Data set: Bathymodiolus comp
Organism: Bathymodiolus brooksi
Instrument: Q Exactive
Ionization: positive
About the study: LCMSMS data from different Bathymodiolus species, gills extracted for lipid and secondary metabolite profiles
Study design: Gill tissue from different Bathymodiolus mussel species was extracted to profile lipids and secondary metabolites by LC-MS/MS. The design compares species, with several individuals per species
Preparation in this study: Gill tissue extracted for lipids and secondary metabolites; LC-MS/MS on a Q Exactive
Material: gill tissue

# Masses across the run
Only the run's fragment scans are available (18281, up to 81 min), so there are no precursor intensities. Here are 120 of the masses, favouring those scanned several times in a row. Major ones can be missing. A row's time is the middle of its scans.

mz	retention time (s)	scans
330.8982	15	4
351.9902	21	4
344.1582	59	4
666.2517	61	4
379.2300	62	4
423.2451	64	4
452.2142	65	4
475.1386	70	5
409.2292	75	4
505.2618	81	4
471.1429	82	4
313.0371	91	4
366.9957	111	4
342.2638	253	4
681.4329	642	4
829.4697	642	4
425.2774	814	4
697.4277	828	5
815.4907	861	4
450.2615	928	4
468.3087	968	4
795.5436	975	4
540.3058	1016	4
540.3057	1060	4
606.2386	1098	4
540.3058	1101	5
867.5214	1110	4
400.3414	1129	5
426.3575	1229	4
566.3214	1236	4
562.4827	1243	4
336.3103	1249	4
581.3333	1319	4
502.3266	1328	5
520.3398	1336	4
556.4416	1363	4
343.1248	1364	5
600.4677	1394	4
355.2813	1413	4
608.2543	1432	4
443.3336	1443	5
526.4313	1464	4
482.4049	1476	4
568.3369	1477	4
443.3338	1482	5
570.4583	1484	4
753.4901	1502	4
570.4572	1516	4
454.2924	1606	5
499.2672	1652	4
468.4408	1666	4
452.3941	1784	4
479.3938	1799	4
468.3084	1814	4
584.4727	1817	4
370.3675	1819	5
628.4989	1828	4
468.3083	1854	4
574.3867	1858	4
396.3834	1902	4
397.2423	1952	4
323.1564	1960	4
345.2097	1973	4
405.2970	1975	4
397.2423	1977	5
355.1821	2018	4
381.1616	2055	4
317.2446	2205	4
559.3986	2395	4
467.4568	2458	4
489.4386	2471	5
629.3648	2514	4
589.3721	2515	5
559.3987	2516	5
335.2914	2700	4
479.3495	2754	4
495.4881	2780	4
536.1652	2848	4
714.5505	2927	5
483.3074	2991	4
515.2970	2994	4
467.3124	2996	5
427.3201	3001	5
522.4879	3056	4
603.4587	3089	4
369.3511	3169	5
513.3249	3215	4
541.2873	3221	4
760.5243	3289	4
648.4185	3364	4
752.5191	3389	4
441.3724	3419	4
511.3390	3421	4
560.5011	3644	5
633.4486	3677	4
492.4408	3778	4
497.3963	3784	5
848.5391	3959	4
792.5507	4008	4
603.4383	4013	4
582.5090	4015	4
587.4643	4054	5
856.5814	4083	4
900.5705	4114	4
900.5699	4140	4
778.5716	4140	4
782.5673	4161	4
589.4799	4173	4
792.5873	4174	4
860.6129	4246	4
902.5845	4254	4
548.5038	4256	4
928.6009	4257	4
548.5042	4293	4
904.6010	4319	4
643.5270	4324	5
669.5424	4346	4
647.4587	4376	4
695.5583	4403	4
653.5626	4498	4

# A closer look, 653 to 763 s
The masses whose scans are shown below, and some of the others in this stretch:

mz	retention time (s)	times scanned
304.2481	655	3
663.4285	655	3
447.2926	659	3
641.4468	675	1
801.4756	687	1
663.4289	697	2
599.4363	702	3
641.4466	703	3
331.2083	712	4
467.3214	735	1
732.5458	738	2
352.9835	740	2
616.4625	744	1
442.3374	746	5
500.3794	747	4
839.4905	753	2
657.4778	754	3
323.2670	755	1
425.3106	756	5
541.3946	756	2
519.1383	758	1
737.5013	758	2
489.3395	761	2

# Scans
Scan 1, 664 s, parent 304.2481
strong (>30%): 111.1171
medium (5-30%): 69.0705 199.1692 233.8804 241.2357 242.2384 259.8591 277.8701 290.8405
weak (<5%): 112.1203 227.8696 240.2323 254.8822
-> Tentatively 2,2,4-Trimethyl-1,3-pentadienol diisobutyrate, CC(C)C(=O)OCC(C)(C)C(OC(=O)C(C)C)C(C)C (C16H30O4, [M+NH4]+). Confidence 0.69.
Annotated peaks:
- 69.0705: C5H9+
- 111.1171: C8H15+
- 199.1692: C12H23O2+
Ranked candidates for C16H30O4 [M+NH4]+:
- 0.69 2,2,4-Trimethyl-1,3-pentadienol diisobutyrate, CC(C)C(=O)OCC(C)(C)C(OC(=O)C(C)C)C(C)C
- 0.05 (3-butanoyloxy-2,2,4-trimethylpentyl) butanoate, CCCC(=O)OCC(C)(C)C(OC(=O)CCC)C(C)C
- 0.26 other

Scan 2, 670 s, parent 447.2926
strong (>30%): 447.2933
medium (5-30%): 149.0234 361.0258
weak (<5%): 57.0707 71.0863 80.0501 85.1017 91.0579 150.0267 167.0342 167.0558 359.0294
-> Ion formula C21H44NaO8+; adduct and structure open. Another ion of the same compound would help confirm this.

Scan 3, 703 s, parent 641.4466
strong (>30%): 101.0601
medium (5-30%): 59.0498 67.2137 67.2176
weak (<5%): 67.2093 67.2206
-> Tentative composition C32H65O12+. Confidence 0.62.
Annotated peaks:
- 59.0498: C3H7O+
- 101.0601: C5H9O2+
Ranked candidates for C32H64O12 [M+H]+:
- 0.37 CCCCCCCCCOCCOCCOCCOCCOCCOCCOCCOCCOCCOCCOCC1CO1
- 0.63 other

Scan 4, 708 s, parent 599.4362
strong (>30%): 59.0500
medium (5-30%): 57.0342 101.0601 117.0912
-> Tentatively CC(O)COC(C)COC(C)COC(C)COC(C)COCC(C)OCC(C)OCC(C)OCC(C)OCC(C)O or a related isomer (C30H62O11, [M+H]+). Confidence 0.52. Class: Organooxygen compounds.
Annotated peaks:
- 57.0342: C3H5O+
- 59.0500: C3H7O+
- 101.0601: C5H9O2+
- 117.0912: C6H13O2+

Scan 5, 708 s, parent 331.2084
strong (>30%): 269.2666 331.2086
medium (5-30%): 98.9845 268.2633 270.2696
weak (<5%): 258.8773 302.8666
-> Ion formula C15H32NaO6+; adduct and structure open. Another ion of the same compound would help confirm this. Much of the strong signal is not assigned to this ion.

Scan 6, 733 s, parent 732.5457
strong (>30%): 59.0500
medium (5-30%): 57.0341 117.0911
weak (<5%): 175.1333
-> [M+NH4]+ of C36H74O13: PPG (12), CC(O)COC(C)COC(C)COC(C)COC(C)COC(C)COC(C)COC(C)COC(C)COC(C)COC(C)COC(C)CO. Confidence 0.95. Class: Organooxygen compounds.
Annotated peaks:
- 57.0341: C3H5O+
- 59.0500: C3H7O+
- 117.0911: C6H13O2+
Ranked candidates for C36H74O13 [M+NH4]+:
- 0.95 PPG (12), CC(O)COC(C)COC(C)COC(C)COC(C)COC(C)COC(C)COC(C)COC(C)COC(C)COC(C)COC(C)CO
- 0.05 other

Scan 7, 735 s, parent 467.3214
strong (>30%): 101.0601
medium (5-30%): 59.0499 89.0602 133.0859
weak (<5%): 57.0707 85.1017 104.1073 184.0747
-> Ion formula C23H47O9+; adduct and structure open. Confidence 0.98.
Annotated peaks:
- 59.0499: C3H7O+
- 89.0602: C4H9O2+
- 101.0601: C5H9O2+
- 133.0859: C6H13O3+

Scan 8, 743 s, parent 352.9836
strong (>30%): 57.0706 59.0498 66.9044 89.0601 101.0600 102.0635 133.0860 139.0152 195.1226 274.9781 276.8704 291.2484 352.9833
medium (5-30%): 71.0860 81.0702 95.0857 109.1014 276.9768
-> Small ions: 133.0860 C6H13O3+, 109.1014 C8H13+, 101.0600 C5H9O2+, 95.0857 C7H11+, 89.0601 C4H9O2+, 81.0702 C6H9+, 71.0860 C5H11+, 59.0498 C3H7O+, 57.0706 C4H9+. No formula scored well. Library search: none.

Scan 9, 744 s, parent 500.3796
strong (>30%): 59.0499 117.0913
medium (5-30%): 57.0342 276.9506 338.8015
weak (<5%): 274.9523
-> PPG (8), CC(O)COC(C)COC(C)COC(C)COC(C)COC(C)COC(C)COC(C)CO or a close isomer (C24H50O9, [M+NH4]+). Confidence 0.97. Class: Organooxygen compounds.
Annotated peaks:
- 57.0342: C3H5O+
- 59.0499: C3H7O+
- 117.0913: C6H13O2+
Ranked candidates for C24H50O9 [M+NH4]+:
- 0.40 PPG (8), CC(O)COC(C)COC(C)COC(C)COC(C)COC(C)COC(C)COC(C)CO
- 0.10 CC(O)COC(C)COC(C)COC(C)COCC(C)OCC(C)OCC(C)OCC(C)O
- 0.50 other

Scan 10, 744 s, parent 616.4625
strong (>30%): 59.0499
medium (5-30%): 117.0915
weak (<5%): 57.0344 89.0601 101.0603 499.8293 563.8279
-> Tentatively PPG (10), CC(O)COC(C)COC(C)COC(C)COC(C)COC(C)COC(C)COC(C)COC(C)COC(C)CO (C30H62O11, [M+NH4]+). Confidence 0.57. Class: Organooxygen compounds.
Annotated peaks:
- 57.0344: C3H5O+
- 59.0499: C3H7O+
- 117.0915: C6H13O2+
Ranked candidates for C30H62O11 [M+NH4]+:
- 0.57 PPG (10), CC(O)COC(C)COC(C)COC(C)COC(C)COC(C)COC(C)COC(C)COC(C)COC(C)CO
- 0.06 CC(O)COC(C)COC(C)COC(C)COC(C)COCC(C)OCC(C)OCC(C)OCC(C)OCC(C)O
- 0.37 other

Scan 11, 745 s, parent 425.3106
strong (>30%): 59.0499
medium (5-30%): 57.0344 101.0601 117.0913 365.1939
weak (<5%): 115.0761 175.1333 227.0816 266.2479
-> Putatively PPG (7) (C21H44O8, [M+H]+): CC(O)COC(C)COC(C)COC(C)COC(C)COC(C)COC(C)CO.
Annotated peaks:
- 57.0344: C3H5O+
- 59.0499: C3H7O+
- 115.0761: C6H11O2+
- 117.0913: C6H13O2+
- 175.1333: C9H19O3+

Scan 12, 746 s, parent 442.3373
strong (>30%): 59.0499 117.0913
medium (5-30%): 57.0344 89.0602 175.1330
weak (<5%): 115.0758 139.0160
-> PPG (7), CC(O)COC(C)COC(C)COC(C)COC(C)COC(C)COC(C)CO or a close isomer (C21H44O8, [M+NH4]+). Confidence 0.93. Class: Organooxygen compounds.
Annotated peaks:
- 57.0344: C3H5O+
- 59.0499: C3H7O+
- 89.0602: C4H9O2+
- 117.0913: C6H13O2+
- 175.1330: C9H19O3+
Ranked candidates for C21H44O8 [M+NH4]+:
- 0.34 PPG (7), CC(O)COC(C)COC(C)COC(C)COC(C)COC(C)COC(C)CO
- 0.06 CC(O)COCC(C)OCC(C)OCC(C)OCC(C)OCC(C)OCC(C)O
- 0.60 other

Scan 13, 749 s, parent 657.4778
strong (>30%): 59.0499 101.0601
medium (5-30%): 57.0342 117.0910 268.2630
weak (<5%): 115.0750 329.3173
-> [M+H]+ of C33H68O12: PPG (11), CC(O)COC(C)COC(C)COC(C)COC(C)COC(C)COC(C)COC(C)COC(C)COC(C)COC(C)CO. Confidence 0.92.
Annotated peaks:
- 57.0342: C3H5O+
- 59.0499: C3H7O+
- 101.0601: C5H9O2+
- 117.0910: C6H13O2+
Ranked candidates for C33H68O12 [M+H]+:
- 0.92 PPG (11), CC(O)COC(C)COC(C)COC(C)COC(C)COC(C)COC(C)COC(C)COC(C)COC(C)COC(C)CO
- 0.08 other

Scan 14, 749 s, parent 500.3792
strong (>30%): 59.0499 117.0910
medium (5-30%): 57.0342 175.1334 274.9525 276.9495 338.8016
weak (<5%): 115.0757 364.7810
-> PPG (8), CC(O)COC(C)COC(C)COC(C)COC(C)COC(C)COC(C)COC(C)CO or a close isomer (C24H50O9, [M+NH4]+). Confidence 0.97. Class: Organooxygen compounds.
Annotated peaks:
- 57.0342: C3H5O+
- 59.0499: C3H7O+
- 115.0757: C6H11O2+
- 117.0910: C6H13O2+
- 175.1334: C9H19O3+
Ranked candidates for C24H50O9 [M+NH4]+:
- 0.40 PPG (8), CC(O)COC(C)COC(C)COC(C)COC(C)COC(C)COC(C)COC(C)CO
- 0.10 CC(O)COC(C)COC(C)COC(C)COCC(C)OCC(C)OCC(C)OCC(C)O
- 0.50 other

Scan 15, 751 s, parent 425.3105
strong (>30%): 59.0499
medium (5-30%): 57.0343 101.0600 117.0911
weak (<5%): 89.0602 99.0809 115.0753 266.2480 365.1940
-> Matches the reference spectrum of PPG (7). Formula C21H44O8, ion [M+H]+, structure CC(O)COC(C)COC(C)COC(C)COC(C)COC(C)COC(C)CO.
Annotated peaks:
- 57.0343: C3H5O+
- 59.0499: C3H7O+
- 89.0602: C4H9O2+ (*COC(C)CO)
- 99.0809: C6H11O+
- 115.0753: C6H11O2+
- 117.0911: C6H13O2+

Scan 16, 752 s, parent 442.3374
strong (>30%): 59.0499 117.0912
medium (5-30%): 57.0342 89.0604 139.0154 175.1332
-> PPG (7), CC(O)COC(C)COC(C)COC(C)COC(C)COC(C)COC(C)CO or a close isomer (C21H44O8, [M+NH4]+). Confidence 0.92.
Annotated peaks:
- 57.0342: C3H5O+
- 59.0499: C3H7O+
- 89.0604: C4H9O2+
- 117.0912: C6H13O2+
- 175.1332: C9H19O3+
Ranked candidates for C21H44O8 [M+NH4]+:
- 0.34 PPG (7), CC(O)COC(C)COC(C)COC(C)COC(C)COC(C)COC(C)CO
- 0.06 CC(O)COCC(C)OCC(C)OCC(C)OCC(C)OCC(C)OCC(C)O
- 0.60 other

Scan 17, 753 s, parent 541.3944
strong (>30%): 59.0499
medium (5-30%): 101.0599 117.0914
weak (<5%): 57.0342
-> [M+H]+, C27H56O10, CC(O)COC(C)COC(C)COC(C)COC(C)COC(C)COC(C)COC(C)COC(C)CO, PPG (9) [level 2]. Compound class: Organic oxygen compounds / Organooxygen compounds.
Annotated peaks:
- 57.0342: C3H5O+
- 59.0499: C3H7O+
- 117.0914: C6H13O2+

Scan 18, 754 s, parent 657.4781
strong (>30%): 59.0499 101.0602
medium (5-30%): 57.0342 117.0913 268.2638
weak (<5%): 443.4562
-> [M+H]+ of C33H68O12: PPG (11), CC(O)COC(C)COC(C)COC(C)COC(C)COC(C)COC(C)COC(C)COC(C)COC(C)COC(C)CO. Confidence 0.92. Class: Organooxygen compounds.
Annotated peaks:
- 57.0342: C3H5O+
- 59.0499: C3H7O+
- 101.0602: C5H9O2+
- 117.0913: C6H13O2+
Ranked candidates for C33H68O12 [M+H]+:
- 0.92 PPG (11), CC(O)COC(C)COC(C)COC(C)COC(C)COC(C)COC(C)COC(C)COC(C)COC(C)COC(C)CO
- 0.08 other

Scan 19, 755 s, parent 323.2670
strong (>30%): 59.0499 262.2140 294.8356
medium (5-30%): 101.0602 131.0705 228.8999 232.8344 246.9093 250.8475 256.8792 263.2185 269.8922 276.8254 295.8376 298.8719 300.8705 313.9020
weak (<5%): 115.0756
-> Small ions: 101.0602 C5H9O2+. No formula scored well. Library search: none.

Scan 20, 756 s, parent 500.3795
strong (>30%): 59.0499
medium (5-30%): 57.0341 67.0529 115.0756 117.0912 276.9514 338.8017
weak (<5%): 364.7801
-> PPG (8), CC(O)COC(C)COC(C)COC(C)COC(C)COC(C)COC(C)COC(C)CO or a close isomer (C24H50O9, [M+NH4]+). Confidence 0.97. Class: Organooxygen compounds.
Annotated peaks:
- 57.0341: C3H5O+
- 59.0499: C3H7O+
- 115.0756: C6H11O2+
- 117.0912: C6H13O2+
Ranked candidates for C24H50O9 [M+NH4]+:
- 0.40 PPG (8), CC(O)COC(C)COC(C)COC(C)COC(C)COC(C)COC(C)COC(C)CO
- 0.10 CC(O)COC(C)COC(C)COC(C)COCC(C)OCC(C)OCC(C)OCC(C)O
- 0.50 other

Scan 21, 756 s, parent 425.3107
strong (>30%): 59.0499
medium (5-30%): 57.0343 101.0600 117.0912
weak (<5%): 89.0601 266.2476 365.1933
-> [M+H]+, C21H44O8, C(OC(C)COC(C)COC(C)COC(C)COC(C)COC(C)CO)C(C)O, PPG (7) [level 2]. Compound class: Organic oxygen compounds / Organooxygen compounds.
Annotated peaks:
- 57.0343: C3H5O+
- 59.0499: C3H7O+
- 89.0601: C4H9O2+ (*COC(C)CO)
- 117.0912: C6H13O2+

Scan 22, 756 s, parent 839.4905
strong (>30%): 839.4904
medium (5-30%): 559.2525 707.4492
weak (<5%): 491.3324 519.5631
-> Ion formula C46H72NaO12+; adduct and structure open. Confidence 0.95.
Annotated peaks:
- 559.2525: C28H40NaO10+
- 707.4492: C41H64NaO8+
- 839.4904: precursor

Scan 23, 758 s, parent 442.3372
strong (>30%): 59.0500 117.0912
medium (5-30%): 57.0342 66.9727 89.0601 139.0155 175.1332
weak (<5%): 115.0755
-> PPG (7), CC(O)COC(C)COC(C)COC(C)COC(C)COC(C)COC(C)CO or a close isomer (C21H44O8, [M+NH4]+). Confidence 0.91. Class: Organooxygen compounds.
Annotated peaks:
- 57.0342: C3H5O+
- 59.0500: C3H7O+
- 89.0601: C4H9O2+
- 115.0755: C6H11O2+
- 117.0912: C6H13O2+
- 175.1332: C9H19O3+
Ranked candidates for C21H44O8 [M+NH4]+:
- 0.33 PPG (7), CC(O)COC(C)COC(C)COC(C)COC(C)COC(C)COC(C)CO
- 0.06 CC(O)COCC(C)OCC(C)OCC(C)OCC(C)OCC(C)OCC(C)O
- 0.61 other

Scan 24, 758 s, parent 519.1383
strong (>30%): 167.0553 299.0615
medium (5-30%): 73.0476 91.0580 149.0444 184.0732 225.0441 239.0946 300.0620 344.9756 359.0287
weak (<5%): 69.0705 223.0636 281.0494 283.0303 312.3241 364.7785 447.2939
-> Reads as siloxane background ion. Confidence 0.95.

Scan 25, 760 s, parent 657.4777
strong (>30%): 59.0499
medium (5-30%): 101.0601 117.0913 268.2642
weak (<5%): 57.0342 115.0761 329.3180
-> [M+H]+ of C33H68O12: PPG (11), CC(O)COC(C)COC(C)COC(C)COC(C)COC(C)COC(C)COC(C)COC(C)COC(C)COC(C)CO. Confidence 0.92. Class: Organooxygen compounds.
Annotated peaks:
- 57.0342: C3H5O+
- 59.0499: C3H7O+
- 101.0601: C5H9O2+
- 117.0913: C6H13O2+
Ranked candidates for C33H68O12 [M+H]+:
- 0.92 PPG (11), CC(O)COC(C)COC(C)COC(C)COC(C)COC(C)COC(C)COC(C)COC(C)COC(C)COC(C)CO
- 0.08 other

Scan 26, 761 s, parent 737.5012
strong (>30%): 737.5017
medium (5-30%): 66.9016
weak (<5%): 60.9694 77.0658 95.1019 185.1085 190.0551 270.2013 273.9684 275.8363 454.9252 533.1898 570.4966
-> Ion formula C36H74NaO13+; adduct and structure open. Another ion of the same compound would help confirm this.

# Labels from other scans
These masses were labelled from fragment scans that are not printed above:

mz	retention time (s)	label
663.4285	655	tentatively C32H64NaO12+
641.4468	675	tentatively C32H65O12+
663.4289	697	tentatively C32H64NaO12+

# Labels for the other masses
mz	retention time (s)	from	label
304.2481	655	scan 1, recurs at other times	tentatively 2,2,4-Trimethyl-1,3-pentadienol diisobutyrate, C16H30O4 [M+NH4]+, usually a lab contaminant (perhaps background, or a peak's tail)
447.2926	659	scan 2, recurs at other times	probably C21H44NaO8+ (perhaps background, or a peak's tail)
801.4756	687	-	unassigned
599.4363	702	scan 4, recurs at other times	tentatively CC(O)COC(C)COC(C)COC(C)COC(C)COCC(C)OCC(C)OCC(C)OCC(C)OCC(C)O or an isomer, C30H62O11 [M+H]+, usually a lab contaminant (perhaps background, or a peak's tail)
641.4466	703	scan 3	tentatively C32H65O12+
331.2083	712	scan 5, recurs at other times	probably C15H32NaO6+ (the spectrum may be mixed) (perhaps background, or a peak's tail)
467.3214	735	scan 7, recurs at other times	C23H47O9+ (perhaps background, or a peak's tail)
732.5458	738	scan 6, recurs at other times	PPG (12), C36H74O13 [M+NH4]+, usually a lab contaminant (perhaps background, or a peak's tail)
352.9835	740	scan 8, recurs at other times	unassigned (perhaps background, or a peak's tail)
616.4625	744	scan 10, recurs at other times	tentatively PPG (10), C30H62O11 [M+NH4]+, usually a lab contaminant (perhaps background, or a peak's tail)
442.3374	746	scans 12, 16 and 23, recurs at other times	PPG (7) or an isomer, C21H44O8 [M+NH4]+, usually a lab contaminant (perhaps background, or a peak's tail)
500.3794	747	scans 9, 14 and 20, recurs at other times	PPG (8) or an isomer, C24H50O9 [M+NH4]+, usually a lab contaminant (perhaps background, or a peak's tail)
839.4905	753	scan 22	C46H72NaO12+
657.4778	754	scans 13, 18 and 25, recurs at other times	PPG (11), C33H68O12 [M+H]+, usually a lab contaminant (perhaps background, or a peak's tail)
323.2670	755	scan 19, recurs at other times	unassigned (perhaps background, or a peak's tail)
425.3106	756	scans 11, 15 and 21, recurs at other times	putatively PPG (7), C21H44O8 [M+H]+, usually a lab contaminant (perhaps background, or a peak's tail)
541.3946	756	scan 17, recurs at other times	putatively PPG (9), C27H56O10 [M+H]+, usually a lab contaminant (perhaps background, or a peak's tail)
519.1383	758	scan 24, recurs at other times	probably a siloxane background ion (perhaps background, or a peak's tail)
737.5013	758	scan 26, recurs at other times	probably C36H74NaO13+ (perhaps background, or a peak's tail)
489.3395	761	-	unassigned